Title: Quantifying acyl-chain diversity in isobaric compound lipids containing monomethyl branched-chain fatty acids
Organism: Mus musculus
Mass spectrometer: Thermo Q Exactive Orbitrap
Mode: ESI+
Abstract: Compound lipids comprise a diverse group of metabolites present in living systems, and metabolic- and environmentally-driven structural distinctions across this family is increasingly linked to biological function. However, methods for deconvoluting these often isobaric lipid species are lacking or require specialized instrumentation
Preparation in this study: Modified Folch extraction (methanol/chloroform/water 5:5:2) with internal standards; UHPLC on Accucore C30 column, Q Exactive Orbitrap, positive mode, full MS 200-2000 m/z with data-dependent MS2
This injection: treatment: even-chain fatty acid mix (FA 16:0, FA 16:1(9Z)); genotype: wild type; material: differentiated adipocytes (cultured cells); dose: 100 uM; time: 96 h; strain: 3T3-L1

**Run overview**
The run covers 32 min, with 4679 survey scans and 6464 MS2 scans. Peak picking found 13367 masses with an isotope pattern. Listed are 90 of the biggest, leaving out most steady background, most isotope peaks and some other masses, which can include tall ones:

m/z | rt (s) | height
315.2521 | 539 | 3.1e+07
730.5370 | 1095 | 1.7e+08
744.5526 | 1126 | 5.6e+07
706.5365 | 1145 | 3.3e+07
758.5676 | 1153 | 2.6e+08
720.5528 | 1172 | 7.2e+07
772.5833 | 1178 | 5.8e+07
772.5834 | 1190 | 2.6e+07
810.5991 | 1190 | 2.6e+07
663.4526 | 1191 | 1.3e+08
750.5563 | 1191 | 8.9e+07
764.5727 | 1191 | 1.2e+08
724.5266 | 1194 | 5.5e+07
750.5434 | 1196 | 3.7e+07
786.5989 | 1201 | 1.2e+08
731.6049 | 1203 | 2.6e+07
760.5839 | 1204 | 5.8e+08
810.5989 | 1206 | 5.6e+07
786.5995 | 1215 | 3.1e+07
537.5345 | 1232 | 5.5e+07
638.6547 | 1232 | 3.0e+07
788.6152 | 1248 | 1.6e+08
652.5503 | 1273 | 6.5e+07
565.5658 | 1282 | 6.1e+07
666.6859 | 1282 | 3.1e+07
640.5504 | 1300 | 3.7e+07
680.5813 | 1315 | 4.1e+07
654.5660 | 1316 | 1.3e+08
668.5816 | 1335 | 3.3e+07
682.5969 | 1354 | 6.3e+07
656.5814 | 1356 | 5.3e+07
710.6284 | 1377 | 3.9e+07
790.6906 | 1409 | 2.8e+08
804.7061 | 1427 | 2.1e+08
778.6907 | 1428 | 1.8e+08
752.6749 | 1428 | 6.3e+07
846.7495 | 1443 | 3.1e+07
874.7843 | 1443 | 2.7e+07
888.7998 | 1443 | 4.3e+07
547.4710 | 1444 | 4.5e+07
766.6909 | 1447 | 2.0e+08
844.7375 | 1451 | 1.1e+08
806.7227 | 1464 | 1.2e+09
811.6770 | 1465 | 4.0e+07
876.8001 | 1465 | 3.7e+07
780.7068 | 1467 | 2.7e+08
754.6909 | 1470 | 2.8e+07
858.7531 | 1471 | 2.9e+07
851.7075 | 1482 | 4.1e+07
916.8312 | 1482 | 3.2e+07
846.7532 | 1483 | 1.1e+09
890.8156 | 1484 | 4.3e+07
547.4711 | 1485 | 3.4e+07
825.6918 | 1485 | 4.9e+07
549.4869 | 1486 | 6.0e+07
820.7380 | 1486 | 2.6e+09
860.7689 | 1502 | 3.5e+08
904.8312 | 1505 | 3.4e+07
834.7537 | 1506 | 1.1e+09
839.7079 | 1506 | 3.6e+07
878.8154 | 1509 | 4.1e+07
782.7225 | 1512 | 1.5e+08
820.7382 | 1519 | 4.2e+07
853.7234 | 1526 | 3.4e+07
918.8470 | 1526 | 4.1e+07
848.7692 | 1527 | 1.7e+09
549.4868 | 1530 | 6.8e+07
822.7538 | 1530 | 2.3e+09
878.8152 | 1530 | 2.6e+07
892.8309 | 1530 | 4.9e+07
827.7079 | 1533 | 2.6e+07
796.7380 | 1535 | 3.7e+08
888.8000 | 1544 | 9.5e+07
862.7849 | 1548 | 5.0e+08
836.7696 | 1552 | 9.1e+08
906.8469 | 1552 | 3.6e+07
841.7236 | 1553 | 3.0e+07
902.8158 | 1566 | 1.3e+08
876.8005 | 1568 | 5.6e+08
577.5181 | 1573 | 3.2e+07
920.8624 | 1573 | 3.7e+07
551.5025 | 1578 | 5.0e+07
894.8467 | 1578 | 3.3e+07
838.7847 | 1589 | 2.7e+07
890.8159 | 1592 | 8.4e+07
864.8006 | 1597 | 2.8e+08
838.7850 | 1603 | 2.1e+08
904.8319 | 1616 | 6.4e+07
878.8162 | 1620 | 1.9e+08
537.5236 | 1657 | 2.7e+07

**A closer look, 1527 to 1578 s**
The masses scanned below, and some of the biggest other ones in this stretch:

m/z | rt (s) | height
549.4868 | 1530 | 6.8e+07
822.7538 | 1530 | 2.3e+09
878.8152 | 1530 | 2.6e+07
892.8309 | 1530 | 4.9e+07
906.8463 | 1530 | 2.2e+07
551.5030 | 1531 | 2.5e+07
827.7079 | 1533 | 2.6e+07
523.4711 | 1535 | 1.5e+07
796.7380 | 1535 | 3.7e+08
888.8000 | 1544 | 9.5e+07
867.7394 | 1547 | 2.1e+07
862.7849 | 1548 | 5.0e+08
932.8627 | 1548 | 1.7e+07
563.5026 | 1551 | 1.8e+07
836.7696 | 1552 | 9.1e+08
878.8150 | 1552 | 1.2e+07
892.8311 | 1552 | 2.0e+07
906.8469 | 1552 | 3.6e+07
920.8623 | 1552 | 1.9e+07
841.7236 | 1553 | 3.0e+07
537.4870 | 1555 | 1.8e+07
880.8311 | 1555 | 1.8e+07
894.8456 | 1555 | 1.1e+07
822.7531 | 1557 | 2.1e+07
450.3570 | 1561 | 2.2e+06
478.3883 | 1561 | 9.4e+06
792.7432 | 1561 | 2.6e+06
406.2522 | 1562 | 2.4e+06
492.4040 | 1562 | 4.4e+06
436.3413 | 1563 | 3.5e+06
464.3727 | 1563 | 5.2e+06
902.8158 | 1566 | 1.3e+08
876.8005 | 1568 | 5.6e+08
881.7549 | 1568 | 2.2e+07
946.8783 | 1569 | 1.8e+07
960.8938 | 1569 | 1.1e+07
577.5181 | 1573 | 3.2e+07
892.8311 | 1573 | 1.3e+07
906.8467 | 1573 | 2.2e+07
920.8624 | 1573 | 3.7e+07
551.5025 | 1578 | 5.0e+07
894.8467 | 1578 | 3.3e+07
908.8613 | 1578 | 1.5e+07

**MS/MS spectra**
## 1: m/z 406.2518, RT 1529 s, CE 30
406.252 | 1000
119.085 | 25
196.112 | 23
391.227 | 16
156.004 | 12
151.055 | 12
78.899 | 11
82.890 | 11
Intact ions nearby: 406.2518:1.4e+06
Likely diAMS, CC(C)(c1ccccc1)c1ccc(Nc2ccc(C(C)(C)c3ccccc3)cc2)cc1 or a close isomer (C30H31N, [M+H]+).
Peak assignments:
m/z 119.085 C9H11+
m/z 151.055 C12H7+
m/z 196.112 C14H14N+
m/z 406.252 precursor
Candidates for C30H31N [M+H]+, with the chance of each:
diAMS, CC(C)(c1ccccc1)c1ccc(Nc2ccc(C(C)(C)c3ccccc3)cc2)cc1: 41%
none of these: 59%

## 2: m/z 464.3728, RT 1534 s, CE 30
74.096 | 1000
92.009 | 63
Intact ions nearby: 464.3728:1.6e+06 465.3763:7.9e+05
Ion formula probably C28H50NO4+. Class: Steroids and steroid derivatives.
Peak assignments:
m/z 74.096 C4H12N+

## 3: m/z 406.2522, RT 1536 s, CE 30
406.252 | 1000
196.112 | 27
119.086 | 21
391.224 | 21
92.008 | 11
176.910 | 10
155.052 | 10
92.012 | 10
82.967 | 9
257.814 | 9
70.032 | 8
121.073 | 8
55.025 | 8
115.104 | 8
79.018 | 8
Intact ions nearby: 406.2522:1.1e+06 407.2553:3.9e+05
The ion is C30H32N+. This scan alone may not settle the call.

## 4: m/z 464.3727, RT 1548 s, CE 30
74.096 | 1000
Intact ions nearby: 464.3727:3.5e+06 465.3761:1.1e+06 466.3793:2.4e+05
Ion formula probably C28H50NO4+.
Peak assignments:
m/z 74.096 C4H12N+

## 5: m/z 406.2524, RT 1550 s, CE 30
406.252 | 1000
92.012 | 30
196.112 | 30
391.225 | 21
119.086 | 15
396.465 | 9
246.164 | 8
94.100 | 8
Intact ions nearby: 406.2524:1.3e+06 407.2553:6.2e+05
The ion is C30H32N+. This scan alone may not settle the call.

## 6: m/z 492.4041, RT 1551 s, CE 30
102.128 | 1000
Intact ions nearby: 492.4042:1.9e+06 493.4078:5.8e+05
Ion formula probably C30H54NO4+.

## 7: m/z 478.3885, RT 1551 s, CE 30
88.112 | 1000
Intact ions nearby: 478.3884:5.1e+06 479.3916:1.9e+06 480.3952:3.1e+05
Ion formula probably C29H52NO4+. Class: Steroids and steroid derivatives. This scan alone may not settle the call.
Peak assignments:
m/z 88.112 C5H14N+

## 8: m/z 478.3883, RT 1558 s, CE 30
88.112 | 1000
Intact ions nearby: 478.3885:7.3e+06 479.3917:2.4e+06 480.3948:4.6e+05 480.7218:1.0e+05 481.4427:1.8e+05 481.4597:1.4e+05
Ion formula probably C29H52NO4+. Class: Steroids and steroid derivatives. This scan alone may not settle the call.
Peak assignments:
m/z 88.112 C5H14N+

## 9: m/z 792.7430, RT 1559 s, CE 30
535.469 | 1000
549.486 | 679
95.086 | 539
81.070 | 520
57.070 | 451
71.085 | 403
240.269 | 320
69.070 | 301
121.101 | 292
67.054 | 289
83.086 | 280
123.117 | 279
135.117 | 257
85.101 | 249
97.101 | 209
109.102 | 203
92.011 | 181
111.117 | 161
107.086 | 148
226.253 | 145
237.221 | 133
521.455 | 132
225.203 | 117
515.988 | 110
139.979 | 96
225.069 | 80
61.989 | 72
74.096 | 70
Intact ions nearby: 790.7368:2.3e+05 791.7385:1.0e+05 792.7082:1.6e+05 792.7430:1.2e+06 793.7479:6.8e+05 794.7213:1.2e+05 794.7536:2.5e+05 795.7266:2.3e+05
The ion is C50H98NO5+. Class: Glycerolipids.
Peak assignments:
m/z 57.070 C4H9+
m/z 67.054 C5H7+
m/z 69.070 C5H9+
m/z 71.085 C5H11+
m/z 81.070 C6H9+
m/z 83.086 C6H11+
m/z 85.101 C6H13+
m/z 95.086 C7H11+
m/z 97.101 C7H13+
m/z 107.086 C8H11+
m/z 109.102 C8H13+
m/z 111.117 C8H15+
m/z 121.101 C9H13+
m/z 123.117 C9H15+
m/z 135.117 C10H15+
m/z 226.253 C15H32N+
m/z 237.221 C16H29O+
m/z 240.269 C16H34N+
m/z 521.455 C33H61O4+
m/z 535.469 C34H63O4+
m/z 549.486 C35H65O4+

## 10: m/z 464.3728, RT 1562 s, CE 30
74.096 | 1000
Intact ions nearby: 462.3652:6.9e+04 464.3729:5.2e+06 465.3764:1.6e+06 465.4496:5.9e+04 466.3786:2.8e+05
Ion formula probably C28H50NO4+.
Peak assignments:
m/z 74.096 C4H12N+

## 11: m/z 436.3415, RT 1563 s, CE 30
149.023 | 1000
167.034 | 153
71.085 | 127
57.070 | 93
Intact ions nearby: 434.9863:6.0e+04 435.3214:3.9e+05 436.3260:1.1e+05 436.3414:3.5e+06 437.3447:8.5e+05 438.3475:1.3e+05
Ion C26H46NO4+, likely [M+NH4]+ of C26H42O4; structure open. Class: Benzene and substituted derivatives.
Peak assignments:
m/z 57.070 C4H9+
m/z 71.085 C5H11+
m/z 149.023 C8H5O3+
m/z 167.034 C8H7O4+
Candidates for C26H42O4 [M+NH4]+, with the chance of each:
Dinonyl phthalate, CCCCCCCCCOC(=O)c1ccccc1C(=O)OCCCCCCCCC: 11%
Octyl decyl phthalate, CCCCCCCCCCOC(=O)c1ccccc1C(=O)OCCCCCCCC: 5%
1-O-heptyl 2-O-undecyl benzene-1,2-dicarboxylate, CCCCCCCCCCCOC(=O)c1ccccc1C(=O)OCCCCCCC: 4%
bis(2-ethylheptyl) benzene-1,2-dicarboxylate, CCCCCC(CC)COC(=O)c1ccccc1C(=O)OCC(CC)CCCCC: 3%
none of these: 77%

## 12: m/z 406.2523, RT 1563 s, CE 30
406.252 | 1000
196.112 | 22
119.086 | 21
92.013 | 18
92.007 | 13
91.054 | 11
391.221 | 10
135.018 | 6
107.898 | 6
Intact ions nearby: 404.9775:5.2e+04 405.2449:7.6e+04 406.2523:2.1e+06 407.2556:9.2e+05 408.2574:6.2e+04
[M+H]+ of C30H31N; best candidate, uncertain: diAMS, CC(C)(c1ccccc1)c1ccc(Nc2ccc(C(C)(C)c3ccccc3)cc2)cc1.

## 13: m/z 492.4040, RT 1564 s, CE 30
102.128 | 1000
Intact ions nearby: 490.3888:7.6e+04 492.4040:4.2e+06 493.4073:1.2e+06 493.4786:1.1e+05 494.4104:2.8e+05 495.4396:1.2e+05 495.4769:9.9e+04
Ion formula probably C30H54NO4+.

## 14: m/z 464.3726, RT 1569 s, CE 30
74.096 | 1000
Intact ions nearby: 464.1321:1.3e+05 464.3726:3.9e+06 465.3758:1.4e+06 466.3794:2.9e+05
Ion formula probably C28H50NO4+.
Peak assignments:
m/z 74.096 C4H12N+

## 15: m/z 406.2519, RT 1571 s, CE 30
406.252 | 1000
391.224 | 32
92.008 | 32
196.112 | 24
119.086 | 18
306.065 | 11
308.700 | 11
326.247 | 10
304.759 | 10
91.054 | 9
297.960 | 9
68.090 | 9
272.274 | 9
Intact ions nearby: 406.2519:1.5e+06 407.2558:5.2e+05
The ion is C30H32N+. This scan alone may not settle the call.

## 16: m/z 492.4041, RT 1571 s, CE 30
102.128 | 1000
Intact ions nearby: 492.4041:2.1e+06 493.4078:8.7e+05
Ion formula probably C30H54NO4+.

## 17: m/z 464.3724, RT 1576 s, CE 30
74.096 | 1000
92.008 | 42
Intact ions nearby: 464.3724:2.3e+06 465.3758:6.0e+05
Ion formula probably C28H50NO4+. Class: Steroids and steroid derivatives.
Peak assignments:
m/z 74.096 C4H12N+

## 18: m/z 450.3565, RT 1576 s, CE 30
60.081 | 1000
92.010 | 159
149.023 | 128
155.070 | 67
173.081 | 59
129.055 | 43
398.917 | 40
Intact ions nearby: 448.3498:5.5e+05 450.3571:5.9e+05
The ion is C27H48NO4+. This scan alone may not settle the call.
Peak assignments:
m/z 60.081 C3H10N+
m/z 129.055 C6H9O3+
m/z 149.023 C8H5O3+
m/z 155.070 C8H11O3+
m/z 173.081 C8H13O4+

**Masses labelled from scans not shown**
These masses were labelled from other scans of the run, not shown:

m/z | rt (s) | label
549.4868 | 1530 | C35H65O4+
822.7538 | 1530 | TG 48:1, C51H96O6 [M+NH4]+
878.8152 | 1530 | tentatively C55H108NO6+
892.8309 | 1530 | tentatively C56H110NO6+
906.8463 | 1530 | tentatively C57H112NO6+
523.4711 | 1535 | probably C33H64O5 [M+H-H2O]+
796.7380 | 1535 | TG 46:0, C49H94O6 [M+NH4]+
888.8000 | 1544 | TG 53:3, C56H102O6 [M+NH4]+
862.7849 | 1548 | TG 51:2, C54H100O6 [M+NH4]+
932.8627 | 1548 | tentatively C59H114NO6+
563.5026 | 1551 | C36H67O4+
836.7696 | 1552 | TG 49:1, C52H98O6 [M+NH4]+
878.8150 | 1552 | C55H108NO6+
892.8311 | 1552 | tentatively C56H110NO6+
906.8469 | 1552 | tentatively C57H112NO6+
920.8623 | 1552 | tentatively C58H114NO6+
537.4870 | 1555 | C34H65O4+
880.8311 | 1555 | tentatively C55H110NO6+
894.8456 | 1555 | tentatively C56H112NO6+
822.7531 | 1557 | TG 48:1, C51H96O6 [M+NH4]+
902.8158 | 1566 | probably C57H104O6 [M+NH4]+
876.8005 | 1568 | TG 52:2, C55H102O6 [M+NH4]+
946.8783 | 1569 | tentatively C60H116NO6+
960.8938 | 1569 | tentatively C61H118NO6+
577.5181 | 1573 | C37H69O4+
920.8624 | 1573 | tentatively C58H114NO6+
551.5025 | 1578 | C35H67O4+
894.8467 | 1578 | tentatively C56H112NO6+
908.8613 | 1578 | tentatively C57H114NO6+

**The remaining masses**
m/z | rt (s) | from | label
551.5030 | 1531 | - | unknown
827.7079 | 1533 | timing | probably [M+Na]+ of the molecule that gives 822.7538 (TG 48:1)
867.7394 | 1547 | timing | probably [M+Na]+ of the molecule that gives 862.7849 (TG 51:2)
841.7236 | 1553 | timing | probably [M+Na]+ of the molecule that gives 836.7696 (TG 49:1)
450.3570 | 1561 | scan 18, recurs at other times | probably C27H48NO4+ (perhaps background, or a peak's tail)
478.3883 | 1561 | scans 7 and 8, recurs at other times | tentatively C29H52NO4+ (perhaps background, or a peak's tail)
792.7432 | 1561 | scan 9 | C50H98NO5+
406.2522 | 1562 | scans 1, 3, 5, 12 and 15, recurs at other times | likely diAMS or an isomer, C30H31N [M+H]+, usually a lab contaminant (perhaps background, or a peak's tail)
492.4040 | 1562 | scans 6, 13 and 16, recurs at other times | tentatively C30H54NO4+ (perhaps background, or a peak's tail)
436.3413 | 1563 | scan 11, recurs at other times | probably C26H42O4 [M+NH4]+ (perhaps background, or a peak's tail)
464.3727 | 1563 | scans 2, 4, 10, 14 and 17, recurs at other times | tentatively C28H50NO4+ (perhaps background, or a peak's tail)
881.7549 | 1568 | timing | probably [M+Na]+ of the molecule that gives 876.8005 (TG 52:2)
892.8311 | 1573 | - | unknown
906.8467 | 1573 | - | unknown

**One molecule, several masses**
- At 1530 s, 2 masses probably come from one molecule, TG 48:1 (C51H96O6): 822.7538 [M+NH4]+ and 827.7079 [M+Na]+.
- At 1548 s, 2 masses probably come from one molecule, TG 51:2 (C54H100O6): 862.7849 [M+NH4]+ and 867.7394 [M+Na]+.
- At 1552 s, 2 masses probably come from one molecule, TG 49:1 (C52H98O6): 836.7696 [M+NH4]+ and 841.7236 [M+Na]+.
- At 1568 s, 2 masses probably come from one molecule, TG 52:2 (C55H102O6): 876.8005 [M+NH4]+ and 881.7549 [M+Na]+.